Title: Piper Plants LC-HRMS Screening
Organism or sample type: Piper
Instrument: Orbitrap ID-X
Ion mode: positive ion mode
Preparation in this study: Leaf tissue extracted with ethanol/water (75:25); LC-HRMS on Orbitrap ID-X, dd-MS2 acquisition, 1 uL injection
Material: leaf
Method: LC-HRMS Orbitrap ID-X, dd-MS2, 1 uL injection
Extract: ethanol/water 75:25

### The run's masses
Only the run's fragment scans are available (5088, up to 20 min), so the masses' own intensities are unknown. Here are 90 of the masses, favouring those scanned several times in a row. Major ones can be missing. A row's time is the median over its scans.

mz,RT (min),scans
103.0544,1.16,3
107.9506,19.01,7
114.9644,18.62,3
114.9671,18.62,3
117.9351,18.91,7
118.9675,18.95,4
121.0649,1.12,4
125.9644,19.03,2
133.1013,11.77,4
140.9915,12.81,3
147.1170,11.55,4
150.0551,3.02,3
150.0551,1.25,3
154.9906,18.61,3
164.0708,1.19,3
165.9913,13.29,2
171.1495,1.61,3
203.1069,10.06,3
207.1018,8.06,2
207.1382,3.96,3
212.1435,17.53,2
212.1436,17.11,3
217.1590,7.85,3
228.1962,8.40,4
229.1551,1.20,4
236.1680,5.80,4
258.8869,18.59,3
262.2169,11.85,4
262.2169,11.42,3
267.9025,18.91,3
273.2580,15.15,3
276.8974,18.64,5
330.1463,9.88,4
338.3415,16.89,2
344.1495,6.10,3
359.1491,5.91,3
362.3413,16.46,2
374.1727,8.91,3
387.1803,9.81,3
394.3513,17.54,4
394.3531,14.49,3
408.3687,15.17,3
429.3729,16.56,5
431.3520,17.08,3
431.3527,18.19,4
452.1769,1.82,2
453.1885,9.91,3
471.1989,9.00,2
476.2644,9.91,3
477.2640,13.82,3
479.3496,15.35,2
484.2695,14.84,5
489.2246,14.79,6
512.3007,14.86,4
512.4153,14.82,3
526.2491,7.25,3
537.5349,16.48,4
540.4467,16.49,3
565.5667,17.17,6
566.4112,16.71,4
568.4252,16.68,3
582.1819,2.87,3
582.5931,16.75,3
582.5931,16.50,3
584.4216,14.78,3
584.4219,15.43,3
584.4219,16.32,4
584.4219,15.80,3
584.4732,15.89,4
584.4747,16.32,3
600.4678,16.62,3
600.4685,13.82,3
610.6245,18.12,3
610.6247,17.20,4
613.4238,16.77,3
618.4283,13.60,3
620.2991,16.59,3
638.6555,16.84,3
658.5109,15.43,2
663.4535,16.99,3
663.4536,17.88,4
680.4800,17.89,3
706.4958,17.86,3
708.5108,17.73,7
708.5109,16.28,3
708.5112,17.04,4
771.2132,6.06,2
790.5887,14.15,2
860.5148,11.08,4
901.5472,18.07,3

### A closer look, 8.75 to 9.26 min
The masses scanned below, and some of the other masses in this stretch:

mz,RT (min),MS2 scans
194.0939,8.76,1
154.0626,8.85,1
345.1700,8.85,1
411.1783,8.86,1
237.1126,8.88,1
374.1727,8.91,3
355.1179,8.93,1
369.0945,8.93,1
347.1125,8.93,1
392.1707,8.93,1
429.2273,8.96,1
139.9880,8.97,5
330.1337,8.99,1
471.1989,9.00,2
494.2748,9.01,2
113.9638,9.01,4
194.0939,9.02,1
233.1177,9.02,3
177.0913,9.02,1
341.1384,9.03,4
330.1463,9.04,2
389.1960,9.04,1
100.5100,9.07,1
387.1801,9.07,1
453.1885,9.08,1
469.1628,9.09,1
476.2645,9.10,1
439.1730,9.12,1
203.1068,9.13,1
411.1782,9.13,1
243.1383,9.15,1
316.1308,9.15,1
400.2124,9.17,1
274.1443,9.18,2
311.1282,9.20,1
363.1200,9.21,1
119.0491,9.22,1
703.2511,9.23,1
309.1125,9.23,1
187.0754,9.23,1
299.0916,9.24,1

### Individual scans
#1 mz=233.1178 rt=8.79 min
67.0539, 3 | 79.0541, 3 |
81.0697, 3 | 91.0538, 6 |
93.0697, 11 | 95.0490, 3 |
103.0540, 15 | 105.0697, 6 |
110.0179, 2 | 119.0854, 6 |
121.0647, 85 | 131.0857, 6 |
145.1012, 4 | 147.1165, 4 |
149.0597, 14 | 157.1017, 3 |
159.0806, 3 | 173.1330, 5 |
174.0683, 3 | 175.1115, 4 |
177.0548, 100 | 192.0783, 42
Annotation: Ion formula C14H17O3+; adduct and structure open. Estimated probability 1.00.
Fragment ions:
  192.0783 = C11H12O3+•
  177.0548 = C10H9O3+
  149.0597 = C9H9O2+
  145.1012 = C11H13+
  131.0857 = C10H11+
  121.0647 = C8H9O+
  119.0854 = C9H11+
  105.0697 = C8H9+
  103.0540 = C8H7+
  93.0697 = C7H9+
  91.0538 = C7H7+

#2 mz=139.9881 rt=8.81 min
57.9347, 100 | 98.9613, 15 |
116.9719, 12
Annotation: Likely inorganic or metal-containing ion. Estimated probability 0.80.

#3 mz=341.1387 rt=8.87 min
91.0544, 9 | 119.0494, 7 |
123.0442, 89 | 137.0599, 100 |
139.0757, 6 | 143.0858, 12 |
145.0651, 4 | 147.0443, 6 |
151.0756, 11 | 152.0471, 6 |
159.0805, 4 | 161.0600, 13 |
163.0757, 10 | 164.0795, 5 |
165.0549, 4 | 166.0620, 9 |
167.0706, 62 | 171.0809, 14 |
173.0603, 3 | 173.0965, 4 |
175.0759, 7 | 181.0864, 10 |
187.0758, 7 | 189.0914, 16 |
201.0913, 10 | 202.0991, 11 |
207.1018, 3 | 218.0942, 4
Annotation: Tentative composition C20H21O5+. Estimated probability 0.78.
Fragment ions:
  202.0991 = C13H14O2+•
  201.0913 = C13H13O2+
  189.0914 = C12H13O2+
  187.0758 = C12H11O2+
  181.0864 = C10H13O3+
  175.0759 = C11H11O2+
  173.0965 = C12H13O+
  171.0809 = C12H11O+
  167.0706 = C9H11O3+
  163.0757 = C10H11O2+
  161.0600 = C10H9O2+
  151.0756 = C9H11O2+
  147.0443 = C9H7O2+
  143.0858 = C11H11+
  139.0757 = C8H11O2+
  137.0599 = C8H9O2+
  123.0442 = C7H7O2+
  119.0494 = C8H7O+
  91.0544 = C7H7+

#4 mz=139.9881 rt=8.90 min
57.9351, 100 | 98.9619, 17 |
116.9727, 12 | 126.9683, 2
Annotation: Likely inorganic or metal-containing ion. Estimated probability 0.80.

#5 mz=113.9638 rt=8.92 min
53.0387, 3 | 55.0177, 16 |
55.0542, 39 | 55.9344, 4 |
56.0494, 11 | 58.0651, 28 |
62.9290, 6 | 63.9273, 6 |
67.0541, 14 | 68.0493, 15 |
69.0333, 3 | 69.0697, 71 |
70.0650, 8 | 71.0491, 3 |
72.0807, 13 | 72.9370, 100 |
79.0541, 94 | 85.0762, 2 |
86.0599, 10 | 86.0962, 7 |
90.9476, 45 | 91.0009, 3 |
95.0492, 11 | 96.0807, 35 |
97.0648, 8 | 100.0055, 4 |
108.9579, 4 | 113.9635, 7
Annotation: Not annotated.

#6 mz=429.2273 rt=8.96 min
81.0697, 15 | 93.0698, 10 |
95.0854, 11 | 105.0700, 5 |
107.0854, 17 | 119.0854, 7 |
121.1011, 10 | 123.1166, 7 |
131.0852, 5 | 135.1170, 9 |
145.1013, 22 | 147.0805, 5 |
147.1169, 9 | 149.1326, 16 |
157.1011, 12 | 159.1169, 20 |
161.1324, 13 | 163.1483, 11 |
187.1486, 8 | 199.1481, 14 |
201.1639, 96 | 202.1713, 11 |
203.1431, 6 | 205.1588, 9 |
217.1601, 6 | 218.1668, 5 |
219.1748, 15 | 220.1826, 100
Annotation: Tentative composition C25H33O6+. Estimated probability 0.70.
Fragment ions:
  220.1826 = C15H24O+•
  219.1748 = C15H23O+
  205.1588 = C14H21O+
  203.1431 = C14H19O+
  202.1713 = C15H22+•
  201.1639 = C15H21+
  199.1481 = C15H19+
  187.1486 = C14H19+
  163.1483 = C12H19+
  161.1324 = C12H17+
  159.1169 = C12H15+
  157.1011 = C12H13+
  149.1326 = C11H17+
  147.1169 = C11H15+
  147.0805 = C10H11O+
  145.1013 = C11H13+
  135.1170 = C10H15+
  131.0852 = C10H11+
  123.1166 = C9H15+
  121.1011 = C9H13+
  119.0854 = C9H11+
  107.0854 = C8H11+
  105.0700 = C8H9+
  95.0854 = C7H11+
  93.0698 = C7H9+
  81.0697 = C6H9+

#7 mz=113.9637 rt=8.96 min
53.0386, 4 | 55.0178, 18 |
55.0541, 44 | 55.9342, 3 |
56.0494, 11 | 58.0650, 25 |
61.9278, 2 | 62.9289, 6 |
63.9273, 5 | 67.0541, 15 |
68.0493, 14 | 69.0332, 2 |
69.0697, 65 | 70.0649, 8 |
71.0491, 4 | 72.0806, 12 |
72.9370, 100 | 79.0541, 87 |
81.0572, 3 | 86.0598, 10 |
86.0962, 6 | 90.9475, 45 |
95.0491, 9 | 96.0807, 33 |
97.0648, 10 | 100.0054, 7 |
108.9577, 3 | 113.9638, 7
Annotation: Not annotated.

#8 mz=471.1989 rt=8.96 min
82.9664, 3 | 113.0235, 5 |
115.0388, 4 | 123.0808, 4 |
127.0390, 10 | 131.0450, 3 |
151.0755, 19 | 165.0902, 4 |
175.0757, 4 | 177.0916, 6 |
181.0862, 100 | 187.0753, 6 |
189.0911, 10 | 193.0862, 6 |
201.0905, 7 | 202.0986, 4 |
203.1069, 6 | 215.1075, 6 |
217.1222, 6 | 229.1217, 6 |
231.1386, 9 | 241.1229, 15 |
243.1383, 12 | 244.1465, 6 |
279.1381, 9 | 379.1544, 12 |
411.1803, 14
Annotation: Tentative composition C24H32NaO8+. Estimated probability 0.53.
Fragment ions:
  411.1803 = C24H27O6+
  379.1544 = C23H23O5+
  279.1381 = C19H19O2+
  243.1383 = C16H19O2+
  241.1229 = C16H17O2+
  231.1386 = C15H19O2+
  229.1217 = C15H17O2+
  217.1222 = C14H17O2+
  215.1075 = C14H15O2+
  203.1069 = C13H15O2+
  201.0905 = C13H13O2+
  193.0862 = C11H13O3+
  189.0911 = C12H13O2+
  187.0753 = C12H11O2+
  181.0862 = C10H13O3+
  177.0916 = C11H13O2+
  151.0755 = C9H11O2+
  127.0390 = C6H7O3+
  115.0388 = C5H7O3+
  113.0235 = C5H5O3+

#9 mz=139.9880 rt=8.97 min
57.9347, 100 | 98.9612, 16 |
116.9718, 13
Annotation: Likely inorganic or metal-containing ion. Estimated probability 0.80.

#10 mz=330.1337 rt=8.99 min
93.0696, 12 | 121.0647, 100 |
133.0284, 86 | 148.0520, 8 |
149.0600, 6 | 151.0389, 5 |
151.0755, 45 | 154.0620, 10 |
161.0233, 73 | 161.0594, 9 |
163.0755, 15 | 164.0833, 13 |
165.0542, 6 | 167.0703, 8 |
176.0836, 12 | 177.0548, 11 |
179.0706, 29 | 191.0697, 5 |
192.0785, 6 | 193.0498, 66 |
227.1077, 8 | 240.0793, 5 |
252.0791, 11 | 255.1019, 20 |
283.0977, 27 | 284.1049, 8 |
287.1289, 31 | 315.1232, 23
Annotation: Ion formula C18H20NO5+; adduct and structure open. Estimated probability 0.99.
Fragment ions:
  255.1019 = C16H15O3+
  193.0498 = C10H9O4+
  191.0697 = C11H11O3+
  179.0706 = C10H11O3+
  177.0548 = C10H9O3+
  176.0836 = C11H12O2+•
  167.0703 = C9H11O3+
  165.0542 = C9H9O3+
  164.0833 = C10H12O2+•
  163.0755 = C10H11O2+
  161.0594 = C10H9O2+
  161.0233 = C9H5O3+
  154.0620 = C8H10O3+•
  151.0755 = C9H11O2+
  151.0389 = C8H7O3+
  149.0600 = C9H9O2+
  133.0284 = C8H5O2+
  121.0647 = C8H9O+
  93.0696 = C7H9+

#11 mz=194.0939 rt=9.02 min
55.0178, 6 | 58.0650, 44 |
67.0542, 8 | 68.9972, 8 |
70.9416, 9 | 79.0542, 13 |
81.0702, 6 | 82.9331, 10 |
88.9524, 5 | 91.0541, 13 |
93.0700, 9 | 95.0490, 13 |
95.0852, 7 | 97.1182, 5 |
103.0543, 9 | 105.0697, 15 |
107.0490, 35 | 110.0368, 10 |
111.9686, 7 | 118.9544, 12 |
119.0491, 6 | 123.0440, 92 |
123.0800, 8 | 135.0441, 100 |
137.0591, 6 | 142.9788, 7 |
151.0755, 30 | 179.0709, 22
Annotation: Small ions: 151.0755 C9H11O2+, 123.0800 C8H11O+, 123.0440 C7H7O2+, 107.0490 C7H7O+, 105.0697 C8H9+, 103.0543 C8H7+, 95.0852 C7H11+, 95.0490 C6H7O+, 93.0700 C7H9+, 91.0541 C7H7+, 81.0702 C6H9+, 79.0542 C6H7+, 67.0542 C5H7+, 58.0650 C3H8N+, 55.0178 C3H3O+.

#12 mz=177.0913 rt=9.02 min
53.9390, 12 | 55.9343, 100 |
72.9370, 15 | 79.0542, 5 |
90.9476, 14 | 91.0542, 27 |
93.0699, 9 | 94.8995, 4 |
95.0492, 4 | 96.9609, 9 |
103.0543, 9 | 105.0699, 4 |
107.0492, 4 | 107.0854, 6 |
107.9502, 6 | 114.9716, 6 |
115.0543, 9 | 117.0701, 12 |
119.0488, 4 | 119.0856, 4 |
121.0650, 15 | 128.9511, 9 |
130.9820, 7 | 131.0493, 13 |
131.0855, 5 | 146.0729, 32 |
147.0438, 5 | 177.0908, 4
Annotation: Ion formula C11H13O2+; adduct and structure open. Much of the strong signal is not assigned to this ion.

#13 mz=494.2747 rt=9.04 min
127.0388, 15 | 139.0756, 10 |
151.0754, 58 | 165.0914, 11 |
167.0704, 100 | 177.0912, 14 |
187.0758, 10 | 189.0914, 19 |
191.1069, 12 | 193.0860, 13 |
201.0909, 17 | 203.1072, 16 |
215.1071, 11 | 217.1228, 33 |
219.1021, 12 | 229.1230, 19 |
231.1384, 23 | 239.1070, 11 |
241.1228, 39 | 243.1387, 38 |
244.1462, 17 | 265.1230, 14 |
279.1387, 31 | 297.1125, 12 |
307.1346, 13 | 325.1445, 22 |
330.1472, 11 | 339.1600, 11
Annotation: Likely formula C26H36O8 ([M+NH4]+, ion C26H40NO8+). Estimated probability 0.94.
Fragment ions:
  265.1230 = C18H17O2+
  244.1462 = C16H20O2+•
  243.1387 = C16H19O2+
  241.1228 = C16H17O2+
  239.1070 = C16H15O2+
  231.1384 = C15H19O2+
  229.1230 = C15H17O2+
  219.1021 = C13H15O3+
  217.1228 = C14H17O2+
  215.1071 = C14H15O2+
  203.1072 = C13H15O2+
  201.0909 = C13H13O2+
  193.0860 = C11H13O3+
  191.1069 = C12H15O2+
  189.0914 = C12H13O2+
  187.0758 = C12H11O2+
  177.0912 = C11H13O2+
  167.0704 = C9H11O3+
  165.0914 = C10H13O2+
  151.0754 = C9H11O2+
  139.0756 = C8H11O2+
  127.0388 = C6H7O3+

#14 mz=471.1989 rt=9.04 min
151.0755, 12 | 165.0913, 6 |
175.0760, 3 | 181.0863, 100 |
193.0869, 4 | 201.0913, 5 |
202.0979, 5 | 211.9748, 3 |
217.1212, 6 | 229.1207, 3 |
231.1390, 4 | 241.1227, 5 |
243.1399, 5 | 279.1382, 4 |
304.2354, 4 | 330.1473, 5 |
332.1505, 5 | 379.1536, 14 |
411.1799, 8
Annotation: Tentative composition C24H32NaO8+. Estimated probability 0.53.
Fragment ions:
  411.1799 = C24H27O6+
  379.1536 = C23H23O5+
  279.1382 = C19H19O2+
  241.1227 = C16H17O2+
  217.1212 = C14H17O2+
  201.0913 = C13H13O2+
  181.0863 = C10H13O3+
  165.0913 = C10H13O2+
  151.0755 = C9H11O2+

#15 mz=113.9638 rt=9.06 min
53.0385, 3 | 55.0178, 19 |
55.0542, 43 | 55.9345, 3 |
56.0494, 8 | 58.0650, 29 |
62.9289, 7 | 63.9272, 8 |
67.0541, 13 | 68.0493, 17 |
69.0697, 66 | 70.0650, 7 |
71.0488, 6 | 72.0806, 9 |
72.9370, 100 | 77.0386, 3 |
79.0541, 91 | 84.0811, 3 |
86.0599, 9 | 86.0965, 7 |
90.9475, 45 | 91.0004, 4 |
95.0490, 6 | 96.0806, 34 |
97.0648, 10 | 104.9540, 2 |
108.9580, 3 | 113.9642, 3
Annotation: Unknown.

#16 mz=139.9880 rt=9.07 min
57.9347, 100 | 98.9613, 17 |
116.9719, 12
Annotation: Likely inorganic or metal-containing ion. Estimated probability 0.80.

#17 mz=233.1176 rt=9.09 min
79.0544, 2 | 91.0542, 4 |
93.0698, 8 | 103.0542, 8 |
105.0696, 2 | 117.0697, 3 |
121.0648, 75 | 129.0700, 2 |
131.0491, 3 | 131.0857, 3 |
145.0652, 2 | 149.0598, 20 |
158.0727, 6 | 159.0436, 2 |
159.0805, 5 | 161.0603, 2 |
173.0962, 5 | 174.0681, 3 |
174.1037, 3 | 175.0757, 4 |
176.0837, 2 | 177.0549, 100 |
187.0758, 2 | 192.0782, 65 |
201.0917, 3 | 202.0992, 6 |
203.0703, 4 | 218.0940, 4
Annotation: Ion formula C14H17O3+; adduct and structure open. Estimated probability 1.00.
Fragment ions:
  203.0703 = C12H11O3+
  192.0782 = C11H12O3+•
  177.0549 = C10H9O3+
  175.0757 = C11H11O2+
  173.0962 = C12H13O+
  159.0805 = C11H11O+
  149.0598 = C9H9O2+
  121.0648 = C8H9O+
  103.0542 = C8H7+
  93.0698 = C7H9+
  91.0542 = C7H7+

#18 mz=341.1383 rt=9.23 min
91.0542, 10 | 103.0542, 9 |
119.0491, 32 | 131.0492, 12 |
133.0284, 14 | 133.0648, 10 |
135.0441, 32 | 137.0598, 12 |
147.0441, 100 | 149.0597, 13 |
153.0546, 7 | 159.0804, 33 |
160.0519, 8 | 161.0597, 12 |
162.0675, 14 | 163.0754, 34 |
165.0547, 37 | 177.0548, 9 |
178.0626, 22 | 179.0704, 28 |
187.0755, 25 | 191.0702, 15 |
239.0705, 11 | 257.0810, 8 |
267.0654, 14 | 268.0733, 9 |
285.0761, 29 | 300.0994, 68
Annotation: Formula C20H20O5, ion [M+H]+. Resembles Burchellin (C=CCC12C=C(OC)C(=O)C=C1OC(c1ccc3c(c1)OCO3)C2C) but not peak for peak; possibly an isomer.
Fragment ions:
  300.0994 = C17H16O5+•
  285.0761 = C16H13O5+
  267.0654 = C16H11O4+
  257.0810 = C15H13O4+
  239.0705 = C15H11O3+
  187.0755 = C12H11O2+
  179.0704 = C10H11O3+
  177.0548 = C10H9O3+
  165.0547 = C9H9O3+
  163.0754 = C10H11O2+
  162.0675 = C10H10O2+•
  161.0597 = C10H9O2+
  159.0804 = C11H11O+
  149.0597 = C9H9O2+
  147.0441 = C9H7O2+
  137.0598 = C8H9O2+
  135.0441 = C8H7O2+
  133.0284 = C8H5O2+
  119.0491 = C8H7O+
  103.0542 = C8H7+

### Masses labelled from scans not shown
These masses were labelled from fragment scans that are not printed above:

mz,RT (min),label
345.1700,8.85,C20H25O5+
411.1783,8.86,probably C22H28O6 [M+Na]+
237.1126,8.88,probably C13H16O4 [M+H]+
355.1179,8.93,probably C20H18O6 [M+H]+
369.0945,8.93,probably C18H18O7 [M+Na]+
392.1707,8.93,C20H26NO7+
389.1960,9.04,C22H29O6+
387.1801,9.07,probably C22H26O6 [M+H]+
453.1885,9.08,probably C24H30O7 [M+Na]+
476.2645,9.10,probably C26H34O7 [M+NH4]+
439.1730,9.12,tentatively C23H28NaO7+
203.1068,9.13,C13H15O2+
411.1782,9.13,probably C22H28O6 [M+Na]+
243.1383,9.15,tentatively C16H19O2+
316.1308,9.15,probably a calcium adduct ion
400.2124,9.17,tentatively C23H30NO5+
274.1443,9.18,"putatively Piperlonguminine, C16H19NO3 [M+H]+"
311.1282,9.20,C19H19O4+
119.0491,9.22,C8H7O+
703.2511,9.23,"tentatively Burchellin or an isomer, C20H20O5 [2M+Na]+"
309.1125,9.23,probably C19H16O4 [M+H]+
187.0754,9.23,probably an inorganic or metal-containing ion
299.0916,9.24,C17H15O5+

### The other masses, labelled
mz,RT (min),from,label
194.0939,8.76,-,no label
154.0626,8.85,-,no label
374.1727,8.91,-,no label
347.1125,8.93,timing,probably [M+H]+ of the molecule that gives 369.0945 (C18H18O7)
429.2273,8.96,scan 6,tentatively C25H33O6+
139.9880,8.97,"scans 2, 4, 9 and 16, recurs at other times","probably an inorganic or metal-containing ion (perhaps background, or a peak's tail)"
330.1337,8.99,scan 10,C18H20NO5+
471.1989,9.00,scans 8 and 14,tentatively C24H32NaO8+
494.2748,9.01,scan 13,probably C26H36O8 [M+NH4]+
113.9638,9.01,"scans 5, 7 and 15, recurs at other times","no label (perhaps background, or a peak's tail)"
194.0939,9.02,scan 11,no label
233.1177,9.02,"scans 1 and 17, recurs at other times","C14H17O3+ (perhaps background, or a peak's tail)"
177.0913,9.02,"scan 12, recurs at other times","probably C11H13O2+ (the spectrum may be mixed) (perhaps background, or a peak's tail)"
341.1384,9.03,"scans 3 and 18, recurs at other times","tentatively Burchellin or an isomer, C20H20O5 [M+H]+ (perhaps background, or a peak's tail)"
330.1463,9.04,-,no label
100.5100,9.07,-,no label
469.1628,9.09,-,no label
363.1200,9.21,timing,probably [M+Na]+ of the molecule that gives 703.2511 (tentatively Burchellin or an isomer)

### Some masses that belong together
- At 8.93 min, 2 masses probably come from one molecule, C18H18O7: 369.0945 [M+Na]+ and 347.1125 [M+H]+.
- At 9.23 min, 2 masses probably come from one molecule, tentatively Burchellin or an isomer (C20H20O5): 703.2511 [2M+Na]+ and 363.1200 [M+Na]+.